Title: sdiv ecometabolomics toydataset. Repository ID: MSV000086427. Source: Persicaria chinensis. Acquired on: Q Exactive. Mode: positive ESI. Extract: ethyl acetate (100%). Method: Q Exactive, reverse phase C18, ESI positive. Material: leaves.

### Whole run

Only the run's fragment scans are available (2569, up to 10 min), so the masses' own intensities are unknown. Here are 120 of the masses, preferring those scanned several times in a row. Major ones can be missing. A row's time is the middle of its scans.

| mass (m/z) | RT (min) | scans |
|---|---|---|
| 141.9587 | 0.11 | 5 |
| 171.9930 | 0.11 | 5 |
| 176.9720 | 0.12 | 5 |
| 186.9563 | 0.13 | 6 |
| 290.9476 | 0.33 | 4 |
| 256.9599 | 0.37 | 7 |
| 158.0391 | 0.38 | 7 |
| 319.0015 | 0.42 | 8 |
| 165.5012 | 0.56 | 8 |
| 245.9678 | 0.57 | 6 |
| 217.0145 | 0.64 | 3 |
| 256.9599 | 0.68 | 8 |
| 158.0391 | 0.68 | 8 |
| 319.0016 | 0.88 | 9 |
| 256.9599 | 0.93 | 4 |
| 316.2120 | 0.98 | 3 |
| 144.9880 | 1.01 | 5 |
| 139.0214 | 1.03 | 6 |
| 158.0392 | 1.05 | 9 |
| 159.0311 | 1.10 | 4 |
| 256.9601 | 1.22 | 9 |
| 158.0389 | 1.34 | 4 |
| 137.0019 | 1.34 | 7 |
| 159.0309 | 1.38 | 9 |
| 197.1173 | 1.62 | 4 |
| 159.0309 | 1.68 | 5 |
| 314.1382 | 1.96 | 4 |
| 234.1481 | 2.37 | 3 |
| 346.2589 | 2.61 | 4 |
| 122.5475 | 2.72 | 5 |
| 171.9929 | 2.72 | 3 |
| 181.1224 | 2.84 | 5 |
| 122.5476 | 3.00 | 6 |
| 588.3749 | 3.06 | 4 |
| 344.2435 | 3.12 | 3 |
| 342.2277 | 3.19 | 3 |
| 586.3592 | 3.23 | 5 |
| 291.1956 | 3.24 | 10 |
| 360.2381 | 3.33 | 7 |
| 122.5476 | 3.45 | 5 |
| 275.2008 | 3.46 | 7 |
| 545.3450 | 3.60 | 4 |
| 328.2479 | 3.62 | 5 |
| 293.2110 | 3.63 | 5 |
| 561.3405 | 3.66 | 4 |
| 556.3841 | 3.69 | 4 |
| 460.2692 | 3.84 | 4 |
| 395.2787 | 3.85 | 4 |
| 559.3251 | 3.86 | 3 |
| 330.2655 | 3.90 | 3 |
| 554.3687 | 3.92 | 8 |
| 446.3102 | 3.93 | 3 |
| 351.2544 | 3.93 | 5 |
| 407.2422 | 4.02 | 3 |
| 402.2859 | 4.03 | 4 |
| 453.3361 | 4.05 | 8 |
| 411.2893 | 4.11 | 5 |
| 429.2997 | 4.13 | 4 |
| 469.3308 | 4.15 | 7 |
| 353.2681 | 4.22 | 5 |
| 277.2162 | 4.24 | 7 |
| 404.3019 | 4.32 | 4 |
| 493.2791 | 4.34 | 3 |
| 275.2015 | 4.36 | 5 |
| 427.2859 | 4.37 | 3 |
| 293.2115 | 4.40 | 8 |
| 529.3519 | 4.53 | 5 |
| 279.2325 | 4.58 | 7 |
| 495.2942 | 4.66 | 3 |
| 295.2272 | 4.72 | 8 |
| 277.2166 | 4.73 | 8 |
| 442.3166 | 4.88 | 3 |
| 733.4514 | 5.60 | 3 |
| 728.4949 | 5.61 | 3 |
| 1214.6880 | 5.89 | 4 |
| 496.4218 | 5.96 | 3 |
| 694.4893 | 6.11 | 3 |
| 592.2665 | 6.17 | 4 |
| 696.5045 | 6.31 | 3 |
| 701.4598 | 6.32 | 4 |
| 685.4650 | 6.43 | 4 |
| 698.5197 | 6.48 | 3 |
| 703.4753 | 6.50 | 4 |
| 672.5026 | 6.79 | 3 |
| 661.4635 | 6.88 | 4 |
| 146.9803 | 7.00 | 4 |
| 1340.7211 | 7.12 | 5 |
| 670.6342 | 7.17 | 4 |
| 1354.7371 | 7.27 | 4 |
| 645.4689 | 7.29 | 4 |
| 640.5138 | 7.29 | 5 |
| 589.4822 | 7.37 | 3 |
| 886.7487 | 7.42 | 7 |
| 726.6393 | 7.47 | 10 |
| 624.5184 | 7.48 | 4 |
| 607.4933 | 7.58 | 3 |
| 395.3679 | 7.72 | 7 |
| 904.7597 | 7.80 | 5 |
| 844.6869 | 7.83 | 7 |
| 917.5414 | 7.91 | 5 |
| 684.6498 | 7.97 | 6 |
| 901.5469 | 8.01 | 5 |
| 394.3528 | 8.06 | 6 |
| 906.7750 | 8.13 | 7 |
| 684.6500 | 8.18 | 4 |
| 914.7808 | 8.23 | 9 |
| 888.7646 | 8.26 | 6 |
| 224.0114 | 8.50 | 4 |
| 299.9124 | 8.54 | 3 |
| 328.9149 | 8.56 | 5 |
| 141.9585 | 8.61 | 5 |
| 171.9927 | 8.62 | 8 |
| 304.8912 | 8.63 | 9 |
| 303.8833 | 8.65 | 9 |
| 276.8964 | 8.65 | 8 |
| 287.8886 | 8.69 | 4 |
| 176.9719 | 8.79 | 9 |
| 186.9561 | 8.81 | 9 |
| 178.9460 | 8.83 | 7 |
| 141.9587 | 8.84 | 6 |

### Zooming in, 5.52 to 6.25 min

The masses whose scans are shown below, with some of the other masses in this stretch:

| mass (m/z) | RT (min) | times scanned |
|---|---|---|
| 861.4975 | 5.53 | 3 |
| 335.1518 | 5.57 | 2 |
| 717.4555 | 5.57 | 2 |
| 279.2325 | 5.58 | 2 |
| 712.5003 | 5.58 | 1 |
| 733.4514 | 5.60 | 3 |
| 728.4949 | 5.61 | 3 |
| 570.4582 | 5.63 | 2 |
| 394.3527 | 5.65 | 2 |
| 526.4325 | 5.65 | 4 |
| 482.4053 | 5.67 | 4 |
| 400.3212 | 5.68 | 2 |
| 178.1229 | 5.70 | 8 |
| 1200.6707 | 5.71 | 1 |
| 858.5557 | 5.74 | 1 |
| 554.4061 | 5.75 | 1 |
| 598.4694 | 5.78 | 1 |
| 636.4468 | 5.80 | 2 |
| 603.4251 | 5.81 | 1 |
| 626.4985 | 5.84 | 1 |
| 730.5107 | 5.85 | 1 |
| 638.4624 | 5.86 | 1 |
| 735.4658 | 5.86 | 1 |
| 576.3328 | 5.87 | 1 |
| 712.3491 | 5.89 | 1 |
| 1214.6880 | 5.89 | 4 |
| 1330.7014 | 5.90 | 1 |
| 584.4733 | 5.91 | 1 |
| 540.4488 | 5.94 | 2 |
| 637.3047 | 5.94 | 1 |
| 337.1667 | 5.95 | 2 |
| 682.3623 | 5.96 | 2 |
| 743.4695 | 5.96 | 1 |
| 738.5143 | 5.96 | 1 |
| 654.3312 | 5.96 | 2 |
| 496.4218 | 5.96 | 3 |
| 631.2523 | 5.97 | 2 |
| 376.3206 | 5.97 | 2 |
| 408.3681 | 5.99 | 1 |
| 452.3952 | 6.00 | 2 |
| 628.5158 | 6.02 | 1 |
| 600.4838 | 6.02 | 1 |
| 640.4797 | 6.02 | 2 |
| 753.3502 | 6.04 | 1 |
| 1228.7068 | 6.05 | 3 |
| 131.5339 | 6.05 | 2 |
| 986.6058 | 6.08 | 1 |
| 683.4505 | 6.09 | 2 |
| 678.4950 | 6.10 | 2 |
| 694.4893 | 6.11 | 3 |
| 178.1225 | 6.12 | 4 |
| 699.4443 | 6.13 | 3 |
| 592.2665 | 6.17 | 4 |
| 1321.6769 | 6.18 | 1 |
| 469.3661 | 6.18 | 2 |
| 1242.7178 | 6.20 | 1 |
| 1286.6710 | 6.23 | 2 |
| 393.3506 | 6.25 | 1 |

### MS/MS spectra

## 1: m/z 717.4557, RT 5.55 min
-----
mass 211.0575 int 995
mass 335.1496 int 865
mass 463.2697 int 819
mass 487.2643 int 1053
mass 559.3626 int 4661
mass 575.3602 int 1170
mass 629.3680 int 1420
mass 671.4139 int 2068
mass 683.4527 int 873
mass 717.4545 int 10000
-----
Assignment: Precursor loses C2H6O to 671.4139.

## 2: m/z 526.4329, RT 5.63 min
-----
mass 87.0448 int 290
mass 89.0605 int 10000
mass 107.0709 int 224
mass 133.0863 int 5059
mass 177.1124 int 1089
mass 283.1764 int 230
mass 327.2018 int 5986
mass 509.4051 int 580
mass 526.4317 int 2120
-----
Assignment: Likely formula C27H56O8 ([M+NH4]+, ion C27H60NO8+).
Assigned peaks:
- 327.2018 C14H31O8+ (loss of C13H29N)
- 509.4051 C27H57O8+ (loss of NH3)
- 526.4317 precursor
Chance of each structure for C27H56O8 [M+NH4]+:
- CCCCCCCCCCCCCOCCOCCOCCOCCOCCOCCOCCO 19%
- CCCCCCCCCCCC(C)OCCOCCOCCOCCOCCOCCOCCO (in silico) 10%
- not listed 71%

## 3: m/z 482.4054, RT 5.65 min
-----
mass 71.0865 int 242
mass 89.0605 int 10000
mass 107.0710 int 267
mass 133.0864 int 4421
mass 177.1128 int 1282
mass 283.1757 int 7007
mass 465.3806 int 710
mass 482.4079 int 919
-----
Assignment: Likely formula C25H52O7 ([M+NH4]+, ion C25H56NO7+).
Assigned peaks:
- 283.1757 C12H27O7+ (loss of C13H29N)
- 465.3806 C25H53O7+ (loss of NH3)
- 482.4079 precursor
Chance of each structure for C25H52O7 [M+NH4]+:
- CCCCCCCCCCCCCOCCOCCOCCOCCOCCOCCO 28%
- CCCCCCCCCCCC(C)OCCOCCOCCOCCOCCOCCO (in silico) 6%
- not listed 66%

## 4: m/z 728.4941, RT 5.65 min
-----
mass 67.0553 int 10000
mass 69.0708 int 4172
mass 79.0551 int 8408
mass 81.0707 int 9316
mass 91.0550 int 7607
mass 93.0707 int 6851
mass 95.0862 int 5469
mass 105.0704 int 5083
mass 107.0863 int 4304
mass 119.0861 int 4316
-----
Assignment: Formula only (level 4): C39H66O11, [M+NH4]+.
Assigned peaks:
- 67.0553 C5H7+
- 69.0708 C5H9+
- 79.0551 C6H7+
- 81.0707 C6H9+
- 91.0550 C7H7+
- 93.0707 C7H9+
- 95.0862 C7H11+
- 105.0704 C8H9+
- 107.0863 C8H11+
- 119.0861 C9H11+

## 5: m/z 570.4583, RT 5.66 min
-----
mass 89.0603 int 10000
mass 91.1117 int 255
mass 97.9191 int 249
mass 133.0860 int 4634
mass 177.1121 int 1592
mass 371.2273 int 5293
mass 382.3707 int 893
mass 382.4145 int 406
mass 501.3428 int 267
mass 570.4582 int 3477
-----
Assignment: Likely formula C29H60O9 ([M+NH4]+, ion C29H64NO9+). Likely class: Organooxygen compounds.
Assigned peaks:
- 89.0603 C4H9O2+
- 133.0860 C6H13O3+
- 177.1121 C8H17O4+
- 371.2273 C16H35O9+ (loss of C13H29N)
- 570.4582 precursor
Chance of each structure for C29H60O9 [M+NH4]+:
- CCCCCCCCCCCC(C)OCCOCCOCCOCCOCCOCCOCCOCCO 26%
- CCCCCCCCCCCCCOCCOCCOCCOCCOCCOCCOCCOCCO 14%
- CCCCCCCCCCC(CC)OCCOCCOCCOCCOCCOCCOCCOCCO (in silico) 4%
- CCCCCCC(CCCCCC)OCCOCCOCCOCCOCCOCCOCCOCCO (in silico) 3%
- not listed 53%

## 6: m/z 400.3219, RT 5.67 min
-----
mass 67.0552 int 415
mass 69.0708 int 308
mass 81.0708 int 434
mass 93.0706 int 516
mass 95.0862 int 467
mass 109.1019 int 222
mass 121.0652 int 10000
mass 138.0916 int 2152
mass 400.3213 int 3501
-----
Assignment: Lipid FA 18:2 amide of tyramine (C26H41NO2, [M+H]+), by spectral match. Ambiguous: *NCc1cccc(OC)c1 with * = one 18:2 acyl chain fits too.
Assigned peaks:
- 81.0708 C6H9+
- 93.0706 C7H9+
- 95.0862 C7H11+
- 109.1019 C8H13+
- 121.0652 C8H9O+
- 138.0916 C8H12NO+
- 400.3213 precursor

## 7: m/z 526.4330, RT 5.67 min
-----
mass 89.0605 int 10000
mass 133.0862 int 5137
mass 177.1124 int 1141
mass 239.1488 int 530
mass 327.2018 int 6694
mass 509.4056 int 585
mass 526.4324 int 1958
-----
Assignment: Likely formula C27H56O8 ([M+NH4]+, ion C27H60NO8+).
Assigned peaks:
- 239.1488 C10H23O6+
- 327.2018 C14H31O8+ (loss of C13H29N)
- 509.4056 C27H57O8+ (loss of NH3)
- 526.4324 precursor
Chance of each structure for C27H56O8 [M+NH4]+:
- CCCCCCCCCCCCCOCCOCCOCCOCCOCCOCCOCCO 19%
- CCCCCCCCCCCC(C)OCCOCCOCCOCCOCCOCCOCCO (in silico) 10%
- not listed 71%

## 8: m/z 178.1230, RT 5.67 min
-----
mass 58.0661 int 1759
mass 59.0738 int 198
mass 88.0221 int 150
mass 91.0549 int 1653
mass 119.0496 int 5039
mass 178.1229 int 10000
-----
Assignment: Ion formula C11H16NO+; adduct and structure open.
Assigned peaks:
- 58.0661 C3H8N+ (loss of C8H8O)
- 91.0549 C7H7+ (loss of C4H9NO)
- 119.0496 C8H7O+ (loss of C3H9N)
- 178.1229 precursor
Chance of each structure for C11H16NO [M]+:
- (3-formylphenyl)methyl-trimethylazanium, C[N+](C)(C)Cc1cccc(C=O)c1 34%
- (2-formylphenyl)methyl-trimethylazanium, C[N+](C)(C)Cc1ccccc1C=O 27%
- trimethyl(phenacyl)azanium, C[N+](C)(C)CC(=O)c1ccccc1 16%
- (4-formylphenyl)methyl-trimethylazanium, C[N+](C)(C)Cc1ccc(C=O)cc1 4%
- not listed 19%

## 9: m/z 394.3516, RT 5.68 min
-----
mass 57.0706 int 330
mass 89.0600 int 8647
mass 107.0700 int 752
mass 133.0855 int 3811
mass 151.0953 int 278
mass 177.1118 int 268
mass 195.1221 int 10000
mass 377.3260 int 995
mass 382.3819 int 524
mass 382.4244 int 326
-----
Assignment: Likely formula C21H44O5 ([M+NH4]+, ion C21H48NO5+).
Assigned peaks:
- 107.0700 C4H11O3+
- 195.1221 C8H19O5+ (loss of C13H29N)
- 377.3260 C21H45O5+ (loss of NH3)
Chance of each structure for C21H44O5 [M+NH4]+:
- 2-[2-[2-(2-tridecoxyethoxy)ethoxy]ethoxy]ethanol, CCCCCCCCCCCCCOCCOCCOCCOCCO 9%
- 2-[2-[2-(2-tridecan-7-yloxyethoxy)ethoxy]ethoxy]ethanol, CCCCCCC(CCCCCC)OCCOCCOCCOCCO 6%
- CCCCCCCCCCCC(C)OCCOCCOCCOCCO (in silico) 4%
- not listed 81%

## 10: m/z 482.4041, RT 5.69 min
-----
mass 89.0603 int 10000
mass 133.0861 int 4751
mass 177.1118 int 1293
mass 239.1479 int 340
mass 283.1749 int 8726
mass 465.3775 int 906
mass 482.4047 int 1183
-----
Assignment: Likely formula C25H52O7 ([M+NH4]+, ion C25H56NO7+).
Assigned peaks:
- 283.1749 C12H27O7+ (loss of C13H29N)
- 465.3775 C25H53O7+ (loss of NH3)
- 482.4047 precursor
Chance of each structure for C25H52O7 [M+NH4]+:
- CCCCCCCCCCCCCOCCOCCOCCOCCOCCOCCO 28%
- CCCCCCCCCCCC(C)OCCOCCOCCOCCOCCOCCO (in silico) 6%
- not listed 66%

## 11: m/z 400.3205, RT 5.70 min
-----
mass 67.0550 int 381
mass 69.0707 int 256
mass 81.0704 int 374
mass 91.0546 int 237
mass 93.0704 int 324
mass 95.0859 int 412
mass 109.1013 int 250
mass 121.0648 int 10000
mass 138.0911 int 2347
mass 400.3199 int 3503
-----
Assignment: C26H41NO2, seen as [M+H]+: FA 18:2 amide of tyramine. Alternative with the same formula: *NCc1cccc(OC)c1 with * = one 18:2 acyl chain.
Assigned peaks:
- 81.0704 C6H9+
- 91.0546 C7H7+
- 93.0704 C7H9+
- 95.0859 C7H11+
- 109.1013 C8H13+
- 121.0648 C8H9O+
- 138.0911 C8H12NO+
- 400.3199 precursor

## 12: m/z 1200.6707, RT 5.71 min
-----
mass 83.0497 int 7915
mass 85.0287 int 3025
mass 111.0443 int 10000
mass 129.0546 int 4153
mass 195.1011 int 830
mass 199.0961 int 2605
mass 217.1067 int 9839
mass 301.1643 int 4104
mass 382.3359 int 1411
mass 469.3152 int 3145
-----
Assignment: Low-mass fragments fit 85.0287 C4H5O2+, 83.0497 C5H7O+.

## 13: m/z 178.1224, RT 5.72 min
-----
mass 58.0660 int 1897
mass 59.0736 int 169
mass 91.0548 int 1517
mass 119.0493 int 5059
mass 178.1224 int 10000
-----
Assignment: Ion formula C11H16NO+; adduct and structure open. Likely class: Benzene and substituted derivatives.
Assigned peaks:
- 58.0660 C3H8N+ (loss of C8H8O)
- 91.0548 C7H7+ (loss of C4H9NO)
- 119.0493 C8H7O+ (loss of C3H9N)
- 178.1224 precursor
Chance of each structure for C11H16NO [M]+:
- (3-formylphenyl)methyl-trimethylazanium, C[N+](C)(C)Cc1cccc(C=O)c1 34%
- (2-formylphenyl)methyl-trimethylazanium, C[N+](C)(C)Cc1ccccc1C=O 27%
- trimethyl(phenacyl)azanium, C[N+](C)(C)CC(=O)c1ccccc1 16%
- (4-formylphenyl)methyl-trimethylazanium, C[N+](C)(C)Cc1ccc(C=O)cc1 4%
- not listed 19%

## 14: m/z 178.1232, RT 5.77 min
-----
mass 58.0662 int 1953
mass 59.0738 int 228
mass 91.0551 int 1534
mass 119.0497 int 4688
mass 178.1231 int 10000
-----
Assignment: Ion formula C11H16NO+; adduct and structure open.
Assigned peaks:
- 58.0662 C3H8N+ (loss of C8H8O)
- 91.0551 C7H7+ (loss of C4H9NO)
- 119.0497 C8H7O+ (loss of C3H9N)
- 178.1231 precursor
Chance of each structure for C11H16NO [M]+:
- (3-formylphenyl)methyl-trimethylazanium, C[N+](C)(C)Cc1cccc(C=O)c1 34%
- (2-formylphenyl)methyl-trimethylazanium, C[N+](C)(C)Cc1ccccc1C=O 27%
- trimethyl(phenacyl)azanium, C[N+](C)(C)CC(=O)c1ccccc1 16%
- (4-formylphenyl)methyl-trimethylazanium, C[N+](C)(C)Cc1ccc(C=O)cc1 4%
- not listed 19%

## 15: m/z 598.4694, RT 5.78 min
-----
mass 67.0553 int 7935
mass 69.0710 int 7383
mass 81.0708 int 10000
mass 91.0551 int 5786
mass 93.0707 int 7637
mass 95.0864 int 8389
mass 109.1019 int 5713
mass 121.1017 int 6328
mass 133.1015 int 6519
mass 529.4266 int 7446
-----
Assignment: Likely formula C34H60O7 ([M+NH4]+, ion C34H64NO7+). Another ion of the same compound would help confirm this.
Assigned peaks:
- 67.0553 C5H7+
- 69.0710 C5H9+
- 81.0708 C6H9+
- 91.0551 C7H7+
- 93.0707 C7H9+
- 95.0864 C7H11+
- 109.1019 C8H13+
- 121.1017 C9H13+
- 133.1015 C10H13+

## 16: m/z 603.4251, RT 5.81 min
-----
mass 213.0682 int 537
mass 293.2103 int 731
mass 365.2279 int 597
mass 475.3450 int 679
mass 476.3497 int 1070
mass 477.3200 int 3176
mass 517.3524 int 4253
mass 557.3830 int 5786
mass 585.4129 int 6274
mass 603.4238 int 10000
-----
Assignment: Comes out with scan 15, and together they fit one molecule, C34H60O7, as [M+NH4]+ there and [M+Na]+ here. That would make the ion C34H60NaO7+.
Assigned peaks:
- 475.3450 C29H47O5+
- 557.3830 C32H54NaO6+ (loss of C2H6O)
- 585.4129 C34H58NaO6+ (loss of H2O)
- 603.4238 precursor

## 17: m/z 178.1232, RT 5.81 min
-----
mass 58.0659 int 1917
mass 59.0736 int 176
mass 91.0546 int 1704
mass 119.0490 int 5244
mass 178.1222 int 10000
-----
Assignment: Ion formula C11H16NO+; adduct and structure open.
Assigned peaks:
- 58.0659 C3H8N+ (loss of C8H8O)
- 91.0546 C7H7+ (loss of C4H9NO)
- 119.0490 C8H7O+ (loss of C3H9N)
- 178.1222 precursor
Chance of each structure for C11H16NO [M]+:
- (3-formylphenyl)methyl-trimethylazanium, C[N+](C)(C)Cc1cccc(C=O)c1 34%
- (2-formylphenyl)methyl-trimethylazanium, C[N+](C)(C)Cc1ccccc1C=O 27%
- trimethyl(phenacyl)azanium, C[N+](C)(C)CC(=O)c1ccccc1 16%
- (4-formylphenyl)methyl-trimethylazanium, C[N+](C)(C)Cc1ccc(C=O)cc1 4%
- not listed 19%

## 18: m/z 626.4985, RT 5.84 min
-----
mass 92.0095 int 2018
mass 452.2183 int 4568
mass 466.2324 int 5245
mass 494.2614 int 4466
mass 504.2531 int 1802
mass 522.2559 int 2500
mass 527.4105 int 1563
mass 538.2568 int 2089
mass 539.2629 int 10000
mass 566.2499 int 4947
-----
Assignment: Unassigned.

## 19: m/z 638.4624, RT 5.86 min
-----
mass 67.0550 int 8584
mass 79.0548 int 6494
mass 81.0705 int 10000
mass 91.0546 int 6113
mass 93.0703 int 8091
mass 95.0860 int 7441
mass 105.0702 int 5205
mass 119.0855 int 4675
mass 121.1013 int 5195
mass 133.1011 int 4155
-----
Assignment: Likely formula C36H60O8 ([M+NH4]+, ion C36H64NO8+).
Assigned peaks:
- 67.0550 C5H7+
- 79.0548 C6H7+
- 81.0705 C6H9+
- 91.0546 C7H7+
- 93.0703 C7H9+
- 95.0860 C7H11+
- 105.0702 C8H9+
- 119.0855 C9H11+
- 121.1013 C9H13+
- 133.1011 C10H13+

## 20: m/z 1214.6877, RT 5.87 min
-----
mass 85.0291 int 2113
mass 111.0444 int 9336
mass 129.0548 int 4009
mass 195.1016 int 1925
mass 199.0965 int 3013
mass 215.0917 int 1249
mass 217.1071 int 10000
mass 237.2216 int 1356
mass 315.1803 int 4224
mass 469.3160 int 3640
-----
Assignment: Low-mass fragments fit 85.0291 C4H5O2+.

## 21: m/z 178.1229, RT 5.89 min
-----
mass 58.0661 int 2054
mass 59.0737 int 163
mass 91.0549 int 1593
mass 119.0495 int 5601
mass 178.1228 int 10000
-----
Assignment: Ion formula C11H16NO+; adduct and structure open.
Assigned peaks:
- 58.0661 C3H8N+ (loss of C8H8O)
- 91.0549 C7H7+ (loss of C4H9NO)
- 119.0495 C8H7O+ (loss of C3H9N)
- 178.1228 precursor
Chance of each structure for C11H16NO [M]+:
- (3-formylphenyl)methyl-trimethylazanium, C[N+](C)(C)Cc1cccc(C=O)c1 34%
- (2-formylphenyl)methyl-trimethylazanium, C[N+](C)(C)Cc1ccccc1C=O 27%
- trimethyl(phenacyl)azanium, C[N+](C)(C)CC(=O)c1ccccc1 16%
- (4-formylphenyl)methyl-trimethylazanium, C[N+](C)(C)Cc1ccc(C=O)cc1 4%
- not listed 19%

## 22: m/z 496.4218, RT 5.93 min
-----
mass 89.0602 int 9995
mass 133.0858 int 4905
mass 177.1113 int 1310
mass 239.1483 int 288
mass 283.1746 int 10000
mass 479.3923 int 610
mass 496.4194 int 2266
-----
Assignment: Likely formula C26H54O7 ([M+NH4]+, ion C26H58NO7+).
Assigned peaks:
- 283.1746 C12H27O7+
- 479.3923 C26H55O7+ (loss of NH3)
- 496.4194 precursor

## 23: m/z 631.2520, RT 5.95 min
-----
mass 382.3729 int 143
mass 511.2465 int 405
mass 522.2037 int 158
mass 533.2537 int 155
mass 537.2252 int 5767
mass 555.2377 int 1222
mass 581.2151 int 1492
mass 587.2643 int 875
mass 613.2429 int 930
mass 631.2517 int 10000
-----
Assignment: Tentative composition C35H36N4NaO6+. Another ion of the same compound would help confirm this.
Assigned peaks:
- 587.2643 C34H36N4NaO4+ (loss of CO2)
- 613.2429 C35H34N4NaO5+ (loss of H2O)
- 631.2517 precursor

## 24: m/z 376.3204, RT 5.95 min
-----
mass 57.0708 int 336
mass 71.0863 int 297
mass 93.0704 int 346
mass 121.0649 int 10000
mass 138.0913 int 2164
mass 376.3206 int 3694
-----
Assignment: C24H41NO2, [M+H]+, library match (level 2). SMILES C(CCCCCCCCCCCCCC)C(=O)NCCc1ccc(O)cc1 The spectrum does not separate it from N-(3-Methoxybenzyl)palmitamide.
Assigned peaks:
- 57.0708 C4H9+
- 71.0863 C5H11+
- 93.0704 C7H9+
- 121.0649 C8H9O+
- 138.0913 C8H12NO+
- 376.3206 precursor

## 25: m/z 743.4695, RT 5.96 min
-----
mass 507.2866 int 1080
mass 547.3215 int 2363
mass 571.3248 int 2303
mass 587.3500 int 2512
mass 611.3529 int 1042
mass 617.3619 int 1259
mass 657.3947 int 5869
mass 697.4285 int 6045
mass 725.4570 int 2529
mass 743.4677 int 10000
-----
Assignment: Tentative composition C41H68NaO10+. Another ion of the same compound would help confirm this.
Assigned peaks:
- 571.3248 C31H48NaO8+ (loss of C10H20O2)
- 611.3529 C34H52NaO8+ (loss of C7H16O2)
- 657.3947 C36H58NaO9+ (loss of C5H10O)
- 697.4285 C39H62NaO9+ (loss of C2H6O)
- 725.4570 C41H66NaO9+ (loss of H2O)
- 743.4677 precursor

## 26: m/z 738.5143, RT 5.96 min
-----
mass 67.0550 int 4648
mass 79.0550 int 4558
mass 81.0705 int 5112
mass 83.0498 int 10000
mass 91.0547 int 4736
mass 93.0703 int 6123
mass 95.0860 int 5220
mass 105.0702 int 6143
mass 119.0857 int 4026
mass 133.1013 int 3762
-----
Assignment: Tentative composition C41H72NO10+.
Assigned peaks:
- 67.0550 C5H7+
- 79.0550 C6H7+
- 81.0705 C6H9+
- 83.0498 C5H7O+
- 91.0547 C7H7+
- 93.0703 C7H9+
- 95.0860 C7H11+
- 105.0702 C8H9+
- 119.0857 C9H11+
- 133.1013 C10H13+

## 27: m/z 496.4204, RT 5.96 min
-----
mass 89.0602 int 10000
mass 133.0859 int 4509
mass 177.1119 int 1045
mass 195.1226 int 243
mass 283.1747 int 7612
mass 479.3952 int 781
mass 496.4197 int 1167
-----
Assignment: Likely formula C26H54O7 ([M+NH4]+, ion C26H58NO7+).
Assigned peaks:
- 283.1747 C12H27O7+
- 479.3952 C26H55O7+ (loss of NH3)
- 496.4197 precursor

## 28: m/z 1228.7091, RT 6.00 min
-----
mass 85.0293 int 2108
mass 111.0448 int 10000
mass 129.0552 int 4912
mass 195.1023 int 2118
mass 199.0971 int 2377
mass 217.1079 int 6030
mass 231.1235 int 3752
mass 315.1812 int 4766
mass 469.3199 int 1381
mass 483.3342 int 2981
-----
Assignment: Tentatively CCCCCCCCCC(=O)OC1C(OC2C(C)OC3OC4C(OC(CCC)CCCCCCCCCC(=O)OC3C2O)OC(C)C(O)C4O)OC(C)C(OC2OC(C)C(OC(=O)C(C)CC)C(O)C2O)C1OC1OC(CO)C(O)C(O)C1O or a related isomer (C59H102O25, [M+NH4]+). Likely class: Organooxygen compounds.
Assigned peaks:
- 85.0293 C4H5O2+
- 111.0448 C6H7O2+
- 129.0552 C6H9O3+
- 195.1023 C11H15O3+
- 199.0971 C10H15O4+
- 217.1079 C10H17O5+
- 231.1235 C11H19O5+
- 315.1812 C16H27O6+
- 483.3342 C27H47O7+
Chance of each structure for C59H102O25 [M+NH4]+:
- CCCCCCCCCC(=O)OC1C(OC2C(C)OC3OC4C(OC(CCC)CCCCCCCCCC(=O)OC3C2O)OC(C)C(O)C4O)OC(C)C(OC2OC(C)C(OC(=O)C(C)CC)C(O)C2O)C1OC1OC(CO)C(O)C(O)C1O 11%
- not listed 89%

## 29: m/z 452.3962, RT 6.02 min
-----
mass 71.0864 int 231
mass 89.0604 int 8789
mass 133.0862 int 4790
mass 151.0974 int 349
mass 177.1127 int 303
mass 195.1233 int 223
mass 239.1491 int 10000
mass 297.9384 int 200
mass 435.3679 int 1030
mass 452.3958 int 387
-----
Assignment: [M+NH4]+ of C24H50O6; probably CCCCCCCCCCCCCCOCCOCCOCCOCCOCCO or a near isomer.
Assigned peaks:
- 239.1491 C10H23O6+
- 435.3679 C24H51O6+ (loss of NH3)
- 452.3958 precursor

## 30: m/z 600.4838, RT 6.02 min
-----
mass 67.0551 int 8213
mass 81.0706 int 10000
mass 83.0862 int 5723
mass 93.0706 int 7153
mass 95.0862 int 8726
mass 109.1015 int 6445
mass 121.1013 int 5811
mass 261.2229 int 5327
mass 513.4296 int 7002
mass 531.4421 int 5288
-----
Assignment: Ion formula C34H66NO7+; adduct and structure open.
Assigned peaks:
- 67.0551 C5H7+
- 81.0706 C6H9+
- 83.0862 C6H11+
- 93.0706 C7H9+
- 95.0862 C7H11+
- 109.1015 C8H13+
- 121.1013 C9H13+
- 261.2229 C18H29O+

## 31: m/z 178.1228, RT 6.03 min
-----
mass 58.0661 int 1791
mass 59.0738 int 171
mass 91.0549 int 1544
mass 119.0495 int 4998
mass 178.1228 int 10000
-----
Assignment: Ion formula C11H16NO+; adduct and structure open. Likely class: Benzene and substituted derivatives.
Assigned peaks:
- 58.0661 C3H8N+ (loss of C8H8O)
- 91.0549 C7H7+ (loss of C4H9NO)
- 119.0495 C8H7O+ (loss of C3H9N)
- 178.1228 precursor
Chance of each structure for C11H16NO [M]+:
- (3-formylphenyl)methyl-trimethylazanium, C[N+](C)(C)Cc1cccc(C=O)c1 34%
- (2-formylphenyl)methyl-trimethylazanium, C[N+](C)(C)Cc1ccccc1C=O 27%
- trimethyl(phenacyl)azanium, C[N+](C)(C)CC(=O)c1ccccc1 16%
- (4-formylphenyl)methyl-trimethylazanium, C[N+](C)(C)Cc1ccc(C=O)cc1 4%
- not listed 19%

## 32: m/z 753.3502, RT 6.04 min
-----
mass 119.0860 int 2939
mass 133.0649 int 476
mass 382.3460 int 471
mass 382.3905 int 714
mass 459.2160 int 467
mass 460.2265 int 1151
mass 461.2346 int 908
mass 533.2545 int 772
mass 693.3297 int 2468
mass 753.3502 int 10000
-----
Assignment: Precursor loses C2H4O2 to 693.3297. Low-mass fragments fit 119.0860 C9H11+.

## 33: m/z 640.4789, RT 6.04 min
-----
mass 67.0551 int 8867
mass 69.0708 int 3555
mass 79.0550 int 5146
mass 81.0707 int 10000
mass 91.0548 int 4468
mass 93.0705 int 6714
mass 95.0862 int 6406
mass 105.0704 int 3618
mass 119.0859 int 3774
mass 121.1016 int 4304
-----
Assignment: Likely formula C36H62O8 ([M+NH4]+, ion C36H66NO8+).
Assigned peaks:
- 67.0551 C5H7+
- 69.0708 C5H9+
- 79.0550 C6H7+
- 81.0707 C6H9+
- 91.0548 C7H7+
- 93.0705 C7H9+
- 95.0862 C7H11+
- 105.0704 C8H9+
- 119.0859 C9H11+
- 121.1016 C9H13+

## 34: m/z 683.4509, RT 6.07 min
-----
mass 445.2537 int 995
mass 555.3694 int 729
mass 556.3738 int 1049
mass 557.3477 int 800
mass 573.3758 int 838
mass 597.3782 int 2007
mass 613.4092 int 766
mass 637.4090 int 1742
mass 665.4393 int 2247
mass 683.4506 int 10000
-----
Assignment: Precursor loses H2O to 665.4393, C2H6O to 637.4090.

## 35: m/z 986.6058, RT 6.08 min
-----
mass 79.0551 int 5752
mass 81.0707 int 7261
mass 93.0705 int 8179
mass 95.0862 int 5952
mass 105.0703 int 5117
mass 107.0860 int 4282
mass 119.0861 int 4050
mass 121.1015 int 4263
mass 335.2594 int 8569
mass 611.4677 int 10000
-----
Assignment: Low-mass fragments fit 121.1015 C9H13+, 119.0861 C9H11+, 107.0860 C8H11+, 105.0703 C8H9+, 95.0862 C7H11+, 93.0705 C7H9+, 81.0707 C6H9+, 79.0551 C6H7+.

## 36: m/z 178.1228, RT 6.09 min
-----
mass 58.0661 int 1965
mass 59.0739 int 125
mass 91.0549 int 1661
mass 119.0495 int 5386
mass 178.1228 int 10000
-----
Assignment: Ion formula C11H16NO+; adduct and structure open.
Assigned peaks:
- 58.0661 C3H8N+ (loss of C8H8O)
- 91.0549 C7H7+ (loss of C4H9NO)
- 119.0495 C8H7O+ (loss of C3H9N)
- 178.1228 precursor
Chance of each structure for C11H16NO [M]+:
- (3-formylphenyl)methyl-trimethylazanium, C[N+](C)(C)Cc1cccc(C=O)c1 34%
- (2-formylphenyl)methyl-trimethylazanium, C[N+](C)(C)Cc1ccccc1C=O 27%
- trimethyl(phenacyl)azanium, C[N+](C)(C)CC(=O)c1ccccc1 16%
- (4-formylphenyl)methyl-trimethylazanium, C[N+](C)(C)Cc1ccc(C=O)cc1 4%
- not listed 19%

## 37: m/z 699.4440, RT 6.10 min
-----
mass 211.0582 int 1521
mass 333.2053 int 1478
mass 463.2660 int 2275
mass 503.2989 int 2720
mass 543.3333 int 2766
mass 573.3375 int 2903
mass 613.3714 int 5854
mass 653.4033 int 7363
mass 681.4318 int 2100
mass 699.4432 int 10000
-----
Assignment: Precursor loses H2O to 681.4318, C2H6O to 653.4033. Tentative formulas, best first: C39H64NaO9+, score 0.65. Top candidate: [M+Na]+ of C39H64O9. If C39H64NaO9+: fragment formulas: 681.4318 C39H62NaO8+, 653.4033 C37H58NaO8+, 573.3375 C31H50NaO8+, 463.2660 C24H40NaO7+, 211.0582 C8H12NaO5+.

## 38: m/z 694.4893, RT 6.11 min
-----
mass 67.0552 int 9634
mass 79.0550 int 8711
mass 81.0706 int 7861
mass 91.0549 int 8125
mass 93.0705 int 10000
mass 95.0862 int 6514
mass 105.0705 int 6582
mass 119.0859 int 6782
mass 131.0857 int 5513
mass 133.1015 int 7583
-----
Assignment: Low-mass fragments fit 133.1015 C10H13+, 131.0857 C10H11+, 119.0859 C9H11+, 105.0705 C8H9+, 95.0862 C7H11+, 93.0705 C7H9+, 91.0549 C7H7+, 81.0706 C6H9+, 79.0550 C6H7+, 67.0552 C5H7+. Tentative formulas, best first: C39H68NO9+, score 0.42.

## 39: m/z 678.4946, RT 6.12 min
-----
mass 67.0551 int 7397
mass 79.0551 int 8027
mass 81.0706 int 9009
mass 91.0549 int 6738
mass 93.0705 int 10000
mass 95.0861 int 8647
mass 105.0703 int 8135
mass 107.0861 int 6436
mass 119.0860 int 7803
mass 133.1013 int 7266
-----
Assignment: Tentative composition C39H68NO8+.
Assigned peaks:
- 67.0551 C5H7+
- 79.0551 C6H7+
- 81.0706 C6H9+
- 91.0549 C7H7+
- 93.0705 C7H9+
- 95.0861 C7H11+
- 105.0703 C8H9+
- 107.0861 C8H11+
- 119.0860 C9H11+
- 133.1013 C10H13+

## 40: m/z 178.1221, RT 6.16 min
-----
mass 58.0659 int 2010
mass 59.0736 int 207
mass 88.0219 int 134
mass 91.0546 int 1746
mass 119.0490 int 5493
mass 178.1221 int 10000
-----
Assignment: Ion formula C11H16NO+; adduct and structure open.
Assigned peaks:
- 58.0659 C3H8N+ (loss of C8H8O)
- 91.0546 C7H7+ (loss of C4H9NO)
- 119.0490 C8H7O+ (loss of C3H9N)
- 178.1221 precursor
Chance of each structure for C11H16NO [M]+:
- (3-formylphenyl)methyl-trimethylazanium, C[N+](C)(C)Cc1cccc(C=O)c1 34%
- (2-formylphenyl)methyl-trimethylazanium, C[N+](C)(C)Cc1ccccc1C=O 27%
- trimethyl(phenacyl)azanium, C[N+](C)(C)CC(=O)c1ccccc1 16%
- (4-formylphenyl)methyl-trimethylazanium, C[N+](C)(C)Cc1ccc(C=O)cc1 4%
- not listed 19%

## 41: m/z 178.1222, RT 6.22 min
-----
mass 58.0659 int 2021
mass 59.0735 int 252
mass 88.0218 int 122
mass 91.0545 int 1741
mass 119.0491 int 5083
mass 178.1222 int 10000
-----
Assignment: Ion formula C11H16NO+; adduct and structure open. Likely class: Benzene and substituted derivatives.
Assigned peaks:
- 58.0659 C3H8N+ (loss of C8H8O)
- 91.0545 C7H7+ (loss of C4H9NO)
- 119.0491 C8H7O+ (loss of C3H9N)
- 178.1222 precursor
Chance of each structure for C11H16NO [M]+:
- (3-formylphenyl)methyl-trimethylazanium, C[N+](C)(C)Cc1cccc(C=O)c1 34%
- (2-formylphenyl)methyl-trimethylazanium, C[N+](C)(C)Cc1ccccc1C=O 27%
- trimethyl(phenacyl)azanium, C[N+](C)(C)CC(=O)c1ccccc1 16%
- (4-formylphenyl)methyl-trimethylazanium, C[N+](C)(C)Cc1ccc(C=O)cc1 4%
- not listed 19%

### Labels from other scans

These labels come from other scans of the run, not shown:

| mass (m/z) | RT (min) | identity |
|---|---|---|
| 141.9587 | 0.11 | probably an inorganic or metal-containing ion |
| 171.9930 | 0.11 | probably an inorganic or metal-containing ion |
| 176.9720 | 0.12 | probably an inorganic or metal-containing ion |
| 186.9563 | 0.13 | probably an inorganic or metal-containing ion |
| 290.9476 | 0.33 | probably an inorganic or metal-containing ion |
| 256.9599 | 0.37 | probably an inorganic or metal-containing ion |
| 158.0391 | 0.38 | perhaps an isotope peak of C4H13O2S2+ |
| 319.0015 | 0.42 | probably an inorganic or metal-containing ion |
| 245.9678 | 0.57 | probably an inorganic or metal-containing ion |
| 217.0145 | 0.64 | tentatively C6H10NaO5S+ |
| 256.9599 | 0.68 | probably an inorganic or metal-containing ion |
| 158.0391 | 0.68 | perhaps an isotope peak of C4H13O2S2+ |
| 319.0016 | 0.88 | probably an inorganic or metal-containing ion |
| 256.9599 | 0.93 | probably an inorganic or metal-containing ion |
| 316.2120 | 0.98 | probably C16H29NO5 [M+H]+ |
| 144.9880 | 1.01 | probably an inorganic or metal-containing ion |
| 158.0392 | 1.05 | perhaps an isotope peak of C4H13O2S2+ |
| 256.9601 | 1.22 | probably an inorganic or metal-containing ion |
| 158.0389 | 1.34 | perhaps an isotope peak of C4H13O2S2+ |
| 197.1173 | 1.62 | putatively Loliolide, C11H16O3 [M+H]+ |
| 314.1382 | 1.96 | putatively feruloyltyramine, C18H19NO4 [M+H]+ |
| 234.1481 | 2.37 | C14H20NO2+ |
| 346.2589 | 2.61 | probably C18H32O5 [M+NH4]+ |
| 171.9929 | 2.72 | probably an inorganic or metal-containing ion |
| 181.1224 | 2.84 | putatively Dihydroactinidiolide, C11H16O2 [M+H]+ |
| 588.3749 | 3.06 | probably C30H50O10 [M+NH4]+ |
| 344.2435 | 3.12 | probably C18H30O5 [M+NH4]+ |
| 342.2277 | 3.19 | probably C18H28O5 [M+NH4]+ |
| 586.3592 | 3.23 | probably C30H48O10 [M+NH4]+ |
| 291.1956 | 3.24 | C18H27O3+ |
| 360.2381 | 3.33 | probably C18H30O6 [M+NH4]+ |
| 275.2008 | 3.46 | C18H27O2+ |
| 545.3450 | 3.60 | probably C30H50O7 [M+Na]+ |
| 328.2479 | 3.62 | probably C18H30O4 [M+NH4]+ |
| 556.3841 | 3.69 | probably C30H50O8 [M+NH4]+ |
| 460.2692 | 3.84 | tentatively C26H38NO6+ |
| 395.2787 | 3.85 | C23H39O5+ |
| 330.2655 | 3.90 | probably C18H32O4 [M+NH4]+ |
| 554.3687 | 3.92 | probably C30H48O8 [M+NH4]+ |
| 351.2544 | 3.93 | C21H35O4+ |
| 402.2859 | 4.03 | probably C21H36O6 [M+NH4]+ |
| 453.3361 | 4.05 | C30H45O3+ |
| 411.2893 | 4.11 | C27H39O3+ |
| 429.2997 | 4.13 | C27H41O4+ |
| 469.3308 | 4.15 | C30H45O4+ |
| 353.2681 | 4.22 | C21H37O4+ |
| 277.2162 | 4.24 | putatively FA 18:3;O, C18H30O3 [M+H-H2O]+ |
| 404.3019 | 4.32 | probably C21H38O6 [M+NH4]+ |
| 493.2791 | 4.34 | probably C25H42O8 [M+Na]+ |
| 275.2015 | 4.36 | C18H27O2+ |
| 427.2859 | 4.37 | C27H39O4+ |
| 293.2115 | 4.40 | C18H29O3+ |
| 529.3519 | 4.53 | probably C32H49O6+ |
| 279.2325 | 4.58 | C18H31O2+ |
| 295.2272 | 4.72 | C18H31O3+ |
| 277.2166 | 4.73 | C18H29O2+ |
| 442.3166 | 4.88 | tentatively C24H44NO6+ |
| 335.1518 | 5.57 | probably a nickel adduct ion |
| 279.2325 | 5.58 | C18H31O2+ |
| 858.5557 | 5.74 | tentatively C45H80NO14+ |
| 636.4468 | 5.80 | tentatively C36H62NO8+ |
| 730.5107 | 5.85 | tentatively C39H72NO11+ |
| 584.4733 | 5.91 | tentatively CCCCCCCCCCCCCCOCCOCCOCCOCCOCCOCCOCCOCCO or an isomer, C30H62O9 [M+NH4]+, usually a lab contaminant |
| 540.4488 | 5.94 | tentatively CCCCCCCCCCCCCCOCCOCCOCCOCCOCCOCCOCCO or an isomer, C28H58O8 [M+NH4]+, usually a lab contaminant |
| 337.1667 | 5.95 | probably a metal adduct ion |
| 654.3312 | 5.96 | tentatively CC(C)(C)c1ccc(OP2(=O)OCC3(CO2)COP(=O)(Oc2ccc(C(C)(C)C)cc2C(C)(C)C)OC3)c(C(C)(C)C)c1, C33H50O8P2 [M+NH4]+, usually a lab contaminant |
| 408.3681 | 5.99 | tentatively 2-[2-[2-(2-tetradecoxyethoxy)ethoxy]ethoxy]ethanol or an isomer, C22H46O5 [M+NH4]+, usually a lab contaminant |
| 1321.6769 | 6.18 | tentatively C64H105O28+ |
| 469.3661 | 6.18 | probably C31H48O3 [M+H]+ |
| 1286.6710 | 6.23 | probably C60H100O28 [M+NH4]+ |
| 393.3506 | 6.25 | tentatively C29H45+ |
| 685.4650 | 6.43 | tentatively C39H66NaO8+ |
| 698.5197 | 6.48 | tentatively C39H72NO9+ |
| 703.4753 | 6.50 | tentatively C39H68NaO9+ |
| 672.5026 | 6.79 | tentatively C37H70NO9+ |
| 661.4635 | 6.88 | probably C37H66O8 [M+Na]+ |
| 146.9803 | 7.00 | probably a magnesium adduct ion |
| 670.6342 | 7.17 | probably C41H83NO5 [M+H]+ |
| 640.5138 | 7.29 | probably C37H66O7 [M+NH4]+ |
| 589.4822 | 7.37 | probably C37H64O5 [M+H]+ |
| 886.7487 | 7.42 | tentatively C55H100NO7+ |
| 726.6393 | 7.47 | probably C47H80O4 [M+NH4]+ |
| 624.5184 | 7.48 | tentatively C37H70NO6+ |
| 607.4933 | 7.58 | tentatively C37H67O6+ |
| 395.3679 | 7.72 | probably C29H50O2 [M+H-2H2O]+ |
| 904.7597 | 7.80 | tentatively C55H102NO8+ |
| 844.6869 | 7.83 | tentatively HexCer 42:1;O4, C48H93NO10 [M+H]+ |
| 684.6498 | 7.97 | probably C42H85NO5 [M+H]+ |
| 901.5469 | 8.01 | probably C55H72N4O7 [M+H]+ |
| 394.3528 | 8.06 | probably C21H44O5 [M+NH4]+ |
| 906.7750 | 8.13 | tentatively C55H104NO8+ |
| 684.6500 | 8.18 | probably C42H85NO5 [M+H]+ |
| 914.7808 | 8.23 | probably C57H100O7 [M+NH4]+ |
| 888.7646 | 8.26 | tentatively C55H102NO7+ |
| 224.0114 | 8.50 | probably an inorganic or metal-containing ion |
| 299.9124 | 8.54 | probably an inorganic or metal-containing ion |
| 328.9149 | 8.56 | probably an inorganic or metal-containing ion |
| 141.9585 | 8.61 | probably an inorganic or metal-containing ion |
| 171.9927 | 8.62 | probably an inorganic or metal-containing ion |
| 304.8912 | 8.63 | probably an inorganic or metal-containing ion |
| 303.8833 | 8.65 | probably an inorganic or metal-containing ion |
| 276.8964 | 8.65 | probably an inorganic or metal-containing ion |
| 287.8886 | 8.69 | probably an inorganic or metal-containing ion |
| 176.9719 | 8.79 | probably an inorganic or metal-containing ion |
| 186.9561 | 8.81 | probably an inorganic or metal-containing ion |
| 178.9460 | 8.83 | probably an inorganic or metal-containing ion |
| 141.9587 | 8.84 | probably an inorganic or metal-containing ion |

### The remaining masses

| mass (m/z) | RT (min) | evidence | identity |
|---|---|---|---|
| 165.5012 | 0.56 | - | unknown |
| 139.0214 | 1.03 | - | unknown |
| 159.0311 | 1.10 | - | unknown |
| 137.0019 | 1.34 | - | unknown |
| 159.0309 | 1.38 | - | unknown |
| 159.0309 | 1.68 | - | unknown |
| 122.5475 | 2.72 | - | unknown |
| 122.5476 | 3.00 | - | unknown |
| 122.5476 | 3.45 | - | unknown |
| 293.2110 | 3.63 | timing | probably [M+H-H2O]+ of the molecule that gives 328.2479 (C18H30O4) |
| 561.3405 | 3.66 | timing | probably [M+Na]+ of the molecule that gives 556.3841 (C30H50O8) |
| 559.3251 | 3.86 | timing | probably [M+Na]+ of the molecule that gives 554.3687 (C30H48O8) |
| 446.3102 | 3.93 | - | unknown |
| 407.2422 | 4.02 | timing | probably [M+Na]+ of the molecule that gives 402.2859 (C21H36O6) |
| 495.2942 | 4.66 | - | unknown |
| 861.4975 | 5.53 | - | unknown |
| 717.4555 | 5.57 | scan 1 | unknown |
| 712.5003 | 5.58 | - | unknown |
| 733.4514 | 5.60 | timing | probably [M+Na]+ of the molecule that gives 728.4949 (C39H66O11) |
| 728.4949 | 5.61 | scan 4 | probably C39H66O11 [M+NH4]+ |
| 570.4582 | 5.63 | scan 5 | probably C29H60O9 [M+NH4]+ |
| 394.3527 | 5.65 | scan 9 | probably C21H44O5 [M+NH4]+ |
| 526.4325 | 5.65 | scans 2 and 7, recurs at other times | probably C27H56O8 [M+NH4]+ (perhaps background, or a peak's tail) |
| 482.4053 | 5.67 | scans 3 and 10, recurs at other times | probably C25H52O7 [M+NH4]+ (perhaps background, or a peak's tail) |
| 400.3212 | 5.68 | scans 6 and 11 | putatively FA 18:2 amide of tyramine or an isomer, C26H41NO2 [M+H]+ |
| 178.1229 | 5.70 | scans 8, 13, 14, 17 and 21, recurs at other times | C11H16NO+ (perhaps background, or a peak's tail) |
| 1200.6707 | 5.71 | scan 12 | unknown |
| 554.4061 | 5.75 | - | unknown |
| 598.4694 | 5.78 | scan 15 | probably C34H60O7 [M+NH4]+ |
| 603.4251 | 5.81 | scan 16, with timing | probably [M+Na]+ of the molecule that gives 598.4694 (C34H60O7) |
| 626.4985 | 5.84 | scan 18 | unknown |
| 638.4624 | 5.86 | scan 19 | probably C36H60O8 [M+NH4]+ |
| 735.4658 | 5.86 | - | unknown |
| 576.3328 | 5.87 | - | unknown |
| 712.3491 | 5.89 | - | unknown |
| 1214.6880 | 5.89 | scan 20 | unknown |
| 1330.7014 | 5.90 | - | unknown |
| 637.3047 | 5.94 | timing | probably [M+H]+ of the molecule that gives 654.3312 (C33H50O8P2), usually a lab contaminant |
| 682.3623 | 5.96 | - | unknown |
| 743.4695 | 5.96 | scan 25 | tentatively C41H68NaO10+ |
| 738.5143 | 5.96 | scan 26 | tentatively C41H72NO10+ |
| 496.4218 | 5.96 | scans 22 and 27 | probably C26H54O7 [M+NH4]+, in a PEG-type series, so probably a contaminant |
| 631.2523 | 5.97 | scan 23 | tentatively C35H36N4NaO6+ |
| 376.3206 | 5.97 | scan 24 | putatively CCCCCCCCCCCCCCCC(=O)NCCc1ccc(O)cc1 or an isomer, C24H41NO2 [M+H]+ |
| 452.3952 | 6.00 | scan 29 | likely CCCCCCCCCCCCCCOCCOCCOCCOCCOCCO or an isomer, C24H50O6 [M+NH4]+, usually a lab contaminant |
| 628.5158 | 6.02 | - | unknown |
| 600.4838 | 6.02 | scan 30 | C34H66NO7+ |
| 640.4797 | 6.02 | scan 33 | probably C36H62O8 [M+NH4]+ |
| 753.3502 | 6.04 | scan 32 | unknown |
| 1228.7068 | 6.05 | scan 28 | tentatively CCCCCCCCCC(=O)OC1C(OC2C(C)OC3OC4C(OC(CCC)CCCCCCCCCC(=O)OC3C2O)OC(C)C(O)C4O)OC(C)C(OC2OC(C)C(OC(=O)C(C)CC)C(O)C2O)C1OC1OC(CO)C(O)C(O)C1O or an isomer, C59H102O25 [M+NH4]+ |
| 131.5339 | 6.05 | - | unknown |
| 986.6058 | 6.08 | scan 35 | unknown |
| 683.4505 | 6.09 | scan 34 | unknown |
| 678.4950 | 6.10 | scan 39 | tentatively C39H68NO8+ |
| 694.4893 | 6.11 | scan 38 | unknown |
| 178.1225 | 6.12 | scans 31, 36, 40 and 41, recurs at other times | C11H16NO+ (perhaps background, or a peak's tail) |
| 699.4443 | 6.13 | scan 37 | unknown |
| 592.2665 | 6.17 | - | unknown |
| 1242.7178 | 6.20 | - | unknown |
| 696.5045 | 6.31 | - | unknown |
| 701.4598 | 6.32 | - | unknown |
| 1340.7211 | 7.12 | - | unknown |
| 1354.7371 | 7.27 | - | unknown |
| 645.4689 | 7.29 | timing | probably [M+Na]+ of the molecule that gives 640.5138 (C37H66O7) |
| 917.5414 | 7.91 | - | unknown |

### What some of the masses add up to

- At 3.62 min, 2 masses probably come from one molecule, C18H30O4: 328.2479 [M+NH4]+ and 293.2110 [M+H-H2O]+.
- At 3.69 min, 2 masses probably come from one molecule, C30H50O8: 556.3841 [M+NH4]+ and 561.3405 [M+Na]+.
- At 3.92 min, 2 masses probably come from one molecule, C30H48O8: 554.3687 [M+NH4]+ and 559.3251 [M+Na]+.
- At 4.03 min, 2 masses probably come from one molecule, C21H36O6: 402.2859 [M+NH4]+ and 407.2422 [M+Na]+.
- At 5.61 min, 2 masses probably come from one molecule, C39H66O11: 728.4949 [M+NH4]+ and 733.4514 [M+Na]+.
- At 5.78 min, 2 masses probably come from one molecule, C34H60O7: 598.4694 [M+NH4]+ and 603.4251 [M+Na]+.
- At 5.96 min, 2 masses probably come from one molecule, tentatively CC(C)(C)c1ccc(OP2(=O)OCC3(CO2)COP(=O)(Oc2ccc(C(C)(C)C)cc2C(C)(C)C)OC3)c(C(C)(C)C)c1 (C33H50O8P2), usually a lab contaminant: 654.3312 [M+NH4]+ and 637.3047 [M+H]+.
- At 7.29 min, 2 masses probably come from one molecule, C37H66O7: 640.5138 [M+NH4]+ and 645.4689 [M+Na]+.